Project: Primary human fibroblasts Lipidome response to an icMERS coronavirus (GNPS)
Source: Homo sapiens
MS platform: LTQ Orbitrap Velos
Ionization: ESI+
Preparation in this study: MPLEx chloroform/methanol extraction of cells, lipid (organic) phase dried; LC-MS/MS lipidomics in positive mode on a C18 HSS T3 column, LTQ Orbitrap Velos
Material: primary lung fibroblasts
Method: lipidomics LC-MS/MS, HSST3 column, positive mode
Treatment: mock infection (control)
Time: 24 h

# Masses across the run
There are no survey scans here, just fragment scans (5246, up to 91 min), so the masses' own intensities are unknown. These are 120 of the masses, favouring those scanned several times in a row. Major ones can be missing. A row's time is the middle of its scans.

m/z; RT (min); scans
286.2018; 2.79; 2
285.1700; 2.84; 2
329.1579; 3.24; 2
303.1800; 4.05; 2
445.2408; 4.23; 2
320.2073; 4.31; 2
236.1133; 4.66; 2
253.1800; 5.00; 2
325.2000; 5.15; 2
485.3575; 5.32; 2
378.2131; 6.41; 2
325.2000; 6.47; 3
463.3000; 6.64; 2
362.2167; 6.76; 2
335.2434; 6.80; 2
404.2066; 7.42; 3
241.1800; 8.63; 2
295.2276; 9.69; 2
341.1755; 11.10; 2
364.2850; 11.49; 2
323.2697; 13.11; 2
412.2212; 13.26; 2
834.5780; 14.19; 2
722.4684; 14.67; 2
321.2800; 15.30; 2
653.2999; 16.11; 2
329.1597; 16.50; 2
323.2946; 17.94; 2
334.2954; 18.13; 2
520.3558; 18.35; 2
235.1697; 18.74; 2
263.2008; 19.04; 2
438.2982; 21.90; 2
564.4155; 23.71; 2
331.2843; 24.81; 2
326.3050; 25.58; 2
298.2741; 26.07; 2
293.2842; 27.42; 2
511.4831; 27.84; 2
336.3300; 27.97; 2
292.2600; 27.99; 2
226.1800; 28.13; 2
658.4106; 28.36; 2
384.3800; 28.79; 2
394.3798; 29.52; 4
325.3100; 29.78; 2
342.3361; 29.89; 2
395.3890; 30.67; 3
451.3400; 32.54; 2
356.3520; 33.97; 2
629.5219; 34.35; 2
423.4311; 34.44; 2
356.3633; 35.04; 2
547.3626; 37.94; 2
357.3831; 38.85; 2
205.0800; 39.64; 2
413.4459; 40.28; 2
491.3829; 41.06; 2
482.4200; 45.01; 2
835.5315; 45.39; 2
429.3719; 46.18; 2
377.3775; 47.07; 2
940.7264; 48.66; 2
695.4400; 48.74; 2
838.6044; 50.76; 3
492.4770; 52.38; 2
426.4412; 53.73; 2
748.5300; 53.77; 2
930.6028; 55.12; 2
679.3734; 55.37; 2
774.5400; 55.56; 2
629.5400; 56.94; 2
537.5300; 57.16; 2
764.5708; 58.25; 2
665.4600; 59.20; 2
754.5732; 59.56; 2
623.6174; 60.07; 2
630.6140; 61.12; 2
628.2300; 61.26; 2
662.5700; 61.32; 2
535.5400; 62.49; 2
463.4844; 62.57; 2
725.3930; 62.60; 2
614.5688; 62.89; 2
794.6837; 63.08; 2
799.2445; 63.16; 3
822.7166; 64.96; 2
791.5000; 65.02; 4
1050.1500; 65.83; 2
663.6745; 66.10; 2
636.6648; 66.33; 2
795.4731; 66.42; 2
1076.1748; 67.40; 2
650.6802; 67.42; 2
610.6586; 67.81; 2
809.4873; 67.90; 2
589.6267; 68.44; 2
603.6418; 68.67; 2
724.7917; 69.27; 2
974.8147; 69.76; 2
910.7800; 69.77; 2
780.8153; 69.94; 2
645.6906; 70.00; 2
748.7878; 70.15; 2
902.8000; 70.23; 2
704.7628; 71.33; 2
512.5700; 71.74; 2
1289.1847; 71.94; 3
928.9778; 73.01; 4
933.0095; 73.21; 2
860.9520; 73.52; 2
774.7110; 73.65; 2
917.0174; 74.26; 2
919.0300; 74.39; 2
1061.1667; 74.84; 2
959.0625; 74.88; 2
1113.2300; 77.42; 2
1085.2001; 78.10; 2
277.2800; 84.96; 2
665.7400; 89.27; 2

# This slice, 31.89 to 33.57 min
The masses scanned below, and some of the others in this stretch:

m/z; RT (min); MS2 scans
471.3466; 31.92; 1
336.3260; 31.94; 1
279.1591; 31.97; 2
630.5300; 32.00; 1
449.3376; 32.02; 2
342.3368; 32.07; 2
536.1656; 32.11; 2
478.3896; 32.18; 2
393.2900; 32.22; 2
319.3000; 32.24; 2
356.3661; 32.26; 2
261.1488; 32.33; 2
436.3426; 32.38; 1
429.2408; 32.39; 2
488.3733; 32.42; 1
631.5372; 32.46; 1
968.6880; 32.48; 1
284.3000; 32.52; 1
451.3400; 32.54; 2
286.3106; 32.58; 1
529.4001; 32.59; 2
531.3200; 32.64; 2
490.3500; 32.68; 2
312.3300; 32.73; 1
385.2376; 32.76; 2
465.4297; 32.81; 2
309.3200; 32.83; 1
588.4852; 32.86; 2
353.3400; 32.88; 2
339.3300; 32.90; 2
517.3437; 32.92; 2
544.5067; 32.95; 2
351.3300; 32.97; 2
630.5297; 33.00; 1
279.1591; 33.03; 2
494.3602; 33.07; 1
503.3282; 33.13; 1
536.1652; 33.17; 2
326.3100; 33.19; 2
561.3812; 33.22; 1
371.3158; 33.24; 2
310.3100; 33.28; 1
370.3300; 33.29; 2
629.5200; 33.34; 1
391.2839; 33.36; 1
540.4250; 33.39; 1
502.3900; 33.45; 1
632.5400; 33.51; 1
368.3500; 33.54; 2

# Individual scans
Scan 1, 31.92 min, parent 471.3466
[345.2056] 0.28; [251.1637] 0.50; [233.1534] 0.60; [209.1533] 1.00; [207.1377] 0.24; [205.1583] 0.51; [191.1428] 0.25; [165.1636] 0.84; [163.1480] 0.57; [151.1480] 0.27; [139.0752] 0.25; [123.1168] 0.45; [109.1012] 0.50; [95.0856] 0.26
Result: Ion C30H47O4+, likely [M+H]+ of C30H46O4; structure open. (p = 0.81).
Assigned peaks: m/z 95.0856 C7H11+; m/z 109.1012 C8H13+; m/z 123.1168 C9H15+; m/z 139.0752 C8H11O2+; m/z 151.1480 C11H19+; m/z 163.1480 C12H19+; m/z 165.1636 C12H21+; m/z 191.1428 C13H19O+; m/z 205.1583 C14H21O+; m/z 207.1377 C13H19O2+; m/z 209.1533 C13H21O2+; m/z 233.1534 C15H21O2+; m/z 251.1637 C15H23O3+; m/z 345.2056 C21H29O4+

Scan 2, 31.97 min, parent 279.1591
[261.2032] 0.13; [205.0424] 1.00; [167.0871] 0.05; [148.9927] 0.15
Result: Composition C16H23O4+; not identified further. This scan alone may not settle the call. Much of the strong signal is not assigned to this ion.

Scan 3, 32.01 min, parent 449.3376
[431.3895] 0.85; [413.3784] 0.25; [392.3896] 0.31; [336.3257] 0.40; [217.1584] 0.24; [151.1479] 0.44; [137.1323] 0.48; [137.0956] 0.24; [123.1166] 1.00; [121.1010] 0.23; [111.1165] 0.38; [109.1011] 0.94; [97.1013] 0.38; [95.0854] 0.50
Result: Low-mass fragments fit 151.1479 C11H19+, 137.1323 C10H17+, 123.1166 C9H15+, 121.1010 C9H13+, 111.1165 C8H15+, 109.1011 C8H13+, 97.1013 C7H13+, 95.0854 C7H11+. No formula scored well. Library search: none.

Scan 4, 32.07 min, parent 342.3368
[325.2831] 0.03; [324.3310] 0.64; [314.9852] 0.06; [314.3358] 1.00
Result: Best ion formula, uncertain: C21H44NO2+.

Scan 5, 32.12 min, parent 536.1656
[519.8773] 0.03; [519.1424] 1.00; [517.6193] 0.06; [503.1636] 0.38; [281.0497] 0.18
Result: Reads as siloxane background ion. This scan alone may not settle the call. (p = 0.93)

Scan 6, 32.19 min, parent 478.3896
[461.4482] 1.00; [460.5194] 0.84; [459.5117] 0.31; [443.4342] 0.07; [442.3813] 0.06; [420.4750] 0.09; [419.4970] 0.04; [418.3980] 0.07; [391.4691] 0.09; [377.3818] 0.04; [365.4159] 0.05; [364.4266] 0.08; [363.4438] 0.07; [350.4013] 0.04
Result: Best ion formula, uncertain: C29H52NO4+. This scan alone may not settle the call. Much of the strong signal is not assigned to this ion.

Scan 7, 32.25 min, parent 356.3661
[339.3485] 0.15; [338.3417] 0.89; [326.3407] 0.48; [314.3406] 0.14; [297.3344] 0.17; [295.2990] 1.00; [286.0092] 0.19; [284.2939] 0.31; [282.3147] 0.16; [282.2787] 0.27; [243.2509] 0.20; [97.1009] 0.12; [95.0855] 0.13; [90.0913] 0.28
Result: Low-mass fragments fit 97.1009 C7H13+, 95.0855 C7H11+, 90.0913 C4H12NO+. No formula scored well. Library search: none.

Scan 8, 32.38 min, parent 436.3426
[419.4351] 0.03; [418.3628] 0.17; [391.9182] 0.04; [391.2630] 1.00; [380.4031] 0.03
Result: Best ion formula, uncertain: C26H46NO4+. This scan alone may not settle the call. Much of the strong signal is not assigned to this ion.

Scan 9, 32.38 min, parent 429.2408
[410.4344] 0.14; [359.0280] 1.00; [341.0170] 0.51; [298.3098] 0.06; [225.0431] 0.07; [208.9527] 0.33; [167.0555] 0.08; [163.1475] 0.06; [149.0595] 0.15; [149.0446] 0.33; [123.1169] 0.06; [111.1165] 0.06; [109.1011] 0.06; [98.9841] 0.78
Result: Reads as siloxane background ion. (p = 0.95)

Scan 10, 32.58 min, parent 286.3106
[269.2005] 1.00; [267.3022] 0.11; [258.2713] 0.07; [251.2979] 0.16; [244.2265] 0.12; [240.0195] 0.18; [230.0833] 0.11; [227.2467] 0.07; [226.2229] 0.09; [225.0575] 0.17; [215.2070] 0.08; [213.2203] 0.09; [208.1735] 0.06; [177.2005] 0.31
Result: Best ion formula, uncertain: C18H40NO+. This scan alone may not settle the call.

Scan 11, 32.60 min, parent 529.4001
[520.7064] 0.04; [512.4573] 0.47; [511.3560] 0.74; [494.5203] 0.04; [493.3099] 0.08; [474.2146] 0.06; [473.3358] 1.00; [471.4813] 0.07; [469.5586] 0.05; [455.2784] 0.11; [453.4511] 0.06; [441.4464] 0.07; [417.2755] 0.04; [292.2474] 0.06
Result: Best ion formula, uncertain: C32H53N2O4+. This scan alone may not settle the call.

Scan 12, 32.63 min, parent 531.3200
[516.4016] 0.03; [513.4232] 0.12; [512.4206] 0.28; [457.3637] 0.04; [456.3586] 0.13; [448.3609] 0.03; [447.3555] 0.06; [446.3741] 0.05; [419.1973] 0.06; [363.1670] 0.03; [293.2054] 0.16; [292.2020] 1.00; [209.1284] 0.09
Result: Best ion formula, uncertain: C34H39N6+. This scan alone may not settle the call.

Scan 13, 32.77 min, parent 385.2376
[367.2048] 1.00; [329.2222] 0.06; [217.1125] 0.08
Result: Composition C24H33O4+; not identified further. This scan alone may not settle the call. Much of the strong signal is not assigned to this ion.

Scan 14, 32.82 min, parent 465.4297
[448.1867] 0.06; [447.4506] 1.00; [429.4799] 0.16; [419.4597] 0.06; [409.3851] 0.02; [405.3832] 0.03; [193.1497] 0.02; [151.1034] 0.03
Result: Composition C30H57O3+; not identified further. This scan alone may not settle the call. Much of the strong signal is not assigned to this ion.

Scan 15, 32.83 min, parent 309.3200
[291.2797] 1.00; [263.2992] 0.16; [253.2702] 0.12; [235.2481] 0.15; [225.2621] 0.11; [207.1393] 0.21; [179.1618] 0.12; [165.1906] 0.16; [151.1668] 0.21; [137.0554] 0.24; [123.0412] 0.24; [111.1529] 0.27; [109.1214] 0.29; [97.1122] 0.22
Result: No formula scored well. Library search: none.

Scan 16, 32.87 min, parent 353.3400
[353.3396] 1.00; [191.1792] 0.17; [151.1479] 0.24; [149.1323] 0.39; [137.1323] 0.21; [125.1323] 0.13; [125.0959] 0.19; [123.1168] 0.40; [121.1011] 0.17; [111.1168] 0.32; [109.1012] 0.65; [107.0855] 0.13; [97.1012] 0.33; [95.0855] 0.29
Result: Ion C23H45O2+, likely [M+H]+ of C23H44O2; structure open. (p = 0.92).
Assigned peaks: m/z 95.0855 C7H11+; m/z 97.1012 C7H13+; m/z 107.0855 C8H11+; m/z 109.1012 C8H13+; m/z 111.1168 C8H15+; m/z 121.1011 C9H13+; m/z 123.1168 C9H15+; m/z 125.0959 C8H13O+; m/z 125.1323 C9H17+; m/z 137.1323 C10H17+; m/z 149.1323 C11H17+; m/z 151.1479 C11H19+; m/z 191.1792 C14H23+; m/z 353.3396 C23H45O2+ (precursor)

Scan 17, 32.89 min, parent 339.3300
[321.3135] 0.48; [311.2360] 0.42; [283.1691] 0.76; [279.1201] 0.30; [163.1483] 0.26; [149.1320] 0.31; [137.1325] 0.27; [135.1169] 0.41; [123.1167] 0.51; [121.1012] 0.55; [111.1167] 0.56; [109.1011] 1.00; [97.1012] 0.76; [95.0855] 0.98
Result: Low-mass fragments fit 137.1325 C10H17+, 135.1169 C10H15+, 123.1167 C9H15+, 121.1012 C9H13+, 111.1167 C8H15+, 109.1011 C8H13+, 97.1012 C7H13+, 95.0855 C7H11+. No formula scored well. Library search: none.

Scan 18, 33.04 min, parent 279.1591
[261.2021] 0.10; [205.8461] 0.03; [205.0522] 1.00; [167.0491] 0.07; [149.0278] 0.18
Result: Composition C16H23O4+; not identified further. This scan alone may not settle the call. Much of the strong signal is not assigned to this ion.

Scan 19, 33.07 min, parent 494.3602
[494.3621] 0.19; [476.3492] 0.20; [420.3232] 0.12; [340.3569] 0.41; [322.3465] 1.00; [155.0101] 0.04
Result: [M+H]+ of LPE O-20:1, C25H52NO6P. (p = 0.91).
Assigned peaks: m/z 155.0101 C3H8O5P+; m/z 322.3465 C22H44N+; m/z 340.3569 C22H46NO+; m/z 420.3232 C22H47NO4P+ loss of C3H6O2; m/z 476.3492 C25H51NO5P+ loss of H2O; m/z 494.3621 C25H53NO6P+ (precursor)

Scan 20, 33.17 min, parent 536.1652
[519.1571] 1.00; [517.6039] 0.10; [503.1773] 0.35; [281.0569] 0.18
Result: Reads as siloxane background ion. This scan alone may not settle the call. (p = 0.93)

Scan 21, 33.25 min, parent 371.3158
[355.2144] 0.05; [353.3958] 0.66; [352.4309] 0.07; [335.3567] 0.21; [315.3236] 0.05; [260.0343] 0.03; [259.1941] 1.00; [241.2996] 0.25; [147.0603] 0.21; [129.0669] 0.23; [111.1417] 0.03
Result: Composition C22H43O4+; not identified further. This scan alone may not settle the call. Much of the strong signal is not assigned to this ion.

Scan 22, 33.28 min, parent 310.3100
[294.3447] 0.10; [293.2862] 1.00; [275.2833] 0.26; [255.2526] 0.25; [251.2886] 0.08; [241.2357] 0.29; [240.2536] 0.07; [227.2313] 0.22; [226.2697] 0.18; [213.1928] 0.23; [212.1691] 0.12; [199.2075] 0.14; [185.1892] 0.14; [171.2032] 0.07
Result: Best ion formula, uncertain: C20H40NO+.

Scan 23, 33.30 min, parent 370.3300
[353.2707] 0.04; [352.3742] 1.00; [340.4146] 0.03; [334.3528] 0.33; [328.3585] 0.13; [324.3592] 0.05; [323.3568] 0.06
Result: Composition C22H44NO3+; not identified further. This scan alone may not settle the call. Much of the strong signal is not assigned to this ion.

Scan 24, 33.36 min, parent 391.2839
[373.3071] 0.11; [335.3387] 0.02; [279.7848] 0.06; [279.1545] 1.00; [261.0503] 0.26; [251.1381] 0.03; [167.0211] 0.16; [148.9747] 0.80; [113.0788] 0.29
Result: Composition C24H39O4+; not identified further. This scan alone may not settle the call. Much of the strong signal is not assigned to this ion.

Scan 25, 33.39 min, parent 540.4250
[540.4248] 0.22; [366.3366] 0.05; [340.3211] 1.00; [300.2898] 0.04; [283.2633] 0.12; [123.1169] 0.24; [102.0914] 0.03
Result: Ion C31H58NO6+, likely [M+H]+ of C31H57NO6; structure open. (p = 0.92). Likely class: Fatty Acyls.
Possible structures for C31H57NO6 [M+H]+ (probability): CCCCCCCCCCCCCCCC(=O)OCCN1C(C)(C)CC(OC(=O)CCC(=O)O)CC1(C)C (in silico): 22%; something else: 78%
Assigned peaks: m/z 123.1169 C9H15+; m/z 283.2633 C18H35O2+; m/z 300.2898 C18H38NO2+; m/z 340.3211 C21H42NO2+; m/z 366.3366 C23H44NO2+; m/z 540.4248 C31H58NO6+ (precursor)

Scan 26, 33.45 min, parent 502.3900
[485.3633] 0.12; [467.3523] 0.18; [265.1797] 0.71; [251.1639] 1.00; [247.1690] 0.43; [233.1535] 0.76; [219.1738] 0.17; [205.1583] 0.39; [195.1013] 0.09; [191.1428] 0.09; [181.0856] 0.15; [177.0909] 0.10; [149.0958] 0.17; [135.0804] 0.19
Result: Neutral losses: NH3 to 485.3633, H2O + NH3 to 467.3523. Formula candidates: C31H52NO4+ 0.61; C28H56NO4S+ 0.29. If C31H52NO4+: fragment formulas: 485.3633 C31H49O4+, 467.3523 C31H47O3+, 265.1797 C16H25O3+, 251.1639 C15H23O3+, 247.1690 C16H23O2+, 233.1535 C15H21O2+, 219.1738 C15H23O+, 205.1583 C14H21O+, 195.1013 C11H15O3+, 191.1428 C13H19O+, 181.0856 C10H13O3+, 177.0909 C11H13O2+, 149.0958 C10H13O+, 135.0804 C9H11O+. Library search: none.

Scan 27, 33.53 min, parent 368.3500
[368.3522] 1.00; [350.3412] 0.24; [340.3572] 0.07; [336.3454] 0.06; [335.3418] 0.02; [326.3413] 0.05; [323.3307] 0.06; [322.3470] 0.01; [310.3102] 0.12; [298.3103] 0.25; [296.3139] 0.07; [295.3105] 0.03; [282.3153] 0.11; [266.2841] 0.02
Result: Best ion formula, uncertain: C23H46NO2+. This scan alone may not settle the call. (p = 0.72).
Assigned peaks: m/z 266.2841 C18H36N+; m/z 282.3153 C19H40N+ loss of C4H6O2; m/z 298.3103 C19H40NO+ loss of C4H6O; m/z 310.3102 C20H40NO+ loss of C3H6O; m/z 322.3470 C22H44N+ loss of CH2O2; m/z 323.3307 C22H43O+ loss of CH3NO; m/z 326.3413 C21H44NO+ loss of C2H2O; m/z 340.3572 C22H46NO+ loss of CO; m/z 350.3412 C23H44NO+ loss of H2O; m/z 368.3522 C23H46NO2+ (precursor)

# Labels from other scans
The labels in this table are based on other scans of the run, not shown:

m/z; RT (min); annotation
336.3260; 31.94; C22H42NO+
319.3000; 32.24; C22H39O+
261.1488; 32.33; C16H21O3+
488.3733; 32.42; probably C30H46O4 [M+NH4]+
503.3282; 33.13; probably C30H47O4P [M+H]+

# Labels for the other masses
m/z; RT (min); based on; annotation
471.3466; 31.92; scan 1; probably C30H46O4 [M+H]+
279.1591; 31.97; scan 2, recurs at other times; probably C16H23O4+ (the spectrum may be mixed) (perhaps background, or a peak's tail)
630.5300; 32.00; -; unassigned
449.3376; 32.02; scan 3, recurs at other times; unassigned (perhaps background, or a peak's tail)
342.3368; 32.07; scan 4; tentatively C21H44NO2+
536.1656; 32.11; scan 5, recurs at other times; probably a siloxane background ion (perhaps background, or a peak's tail)
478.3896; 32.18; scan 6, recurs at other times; tentatively C29H52NO4+ (the spectrum may be mixed) (perhaps background, or a peak's tail)
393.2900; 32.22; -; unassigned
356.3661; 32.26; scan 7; unassigned
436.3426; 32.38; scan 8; tentatively C26H46NO4+ (the spectrum may be mixed)
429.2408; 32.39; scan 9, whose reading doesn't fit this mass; unassigned
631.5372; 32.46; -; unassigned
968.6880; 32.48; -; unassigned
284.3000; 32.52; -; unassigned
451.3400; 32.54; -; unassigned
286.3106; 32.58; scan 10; tentatively C18H40NO+
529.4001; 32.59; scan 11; tentatively C32H53N2O4+
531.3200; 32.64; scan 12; tentatively C34H39N6+
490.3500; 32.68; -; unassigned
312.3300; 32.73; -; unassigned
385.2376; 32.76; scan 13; probably C24H33O4+ (the spectrum may be mixed)
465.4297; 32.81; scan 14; probably C30H57O3+ (the spectrum may be mixed)
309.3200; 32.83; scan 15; unassigned
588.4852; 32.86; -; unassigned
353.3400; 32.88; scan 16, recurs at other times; probably C23H44O2 [M+H]+ (perhaps background, or a peak's tail)
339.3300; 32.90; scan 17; unassigned
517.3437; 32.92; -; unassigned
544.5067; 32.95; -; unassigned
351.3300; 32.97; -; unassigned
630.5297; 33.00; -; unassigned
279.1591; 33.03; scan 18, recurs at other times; probably C16H23O4+ (the spectrum may be mixed) (perhaps background, or a peak's tail)
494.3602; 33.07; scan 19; LPE O-20:1, C25H52NO6P [M+H]+
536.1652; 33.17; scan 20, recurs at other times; probably a siloxane background ion (perhaps background, or a peak's tail)
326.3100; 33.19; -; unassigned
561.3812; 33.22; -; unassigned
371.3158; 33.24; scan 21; probably C22H43O4+ (the spectrum may be mixed)
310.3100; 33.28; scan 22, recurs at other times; tentatively C20H40NO+ (perhaps background, or a peak's tail)
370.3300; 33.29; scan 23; probably C22H44NO3+ (the spectrum may be mixed)
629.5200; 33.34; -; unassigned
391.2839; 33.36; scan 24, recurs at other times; probably C24H39O4+ (the spectrum may be mixed) (perhaps background, or a peak's tail)
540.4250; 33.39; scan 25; probably C31H57NO6 [M+H]+
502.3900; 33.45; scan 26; unassigned
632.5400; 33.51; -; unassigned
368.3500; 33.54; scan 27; tentatively C23H46NO2+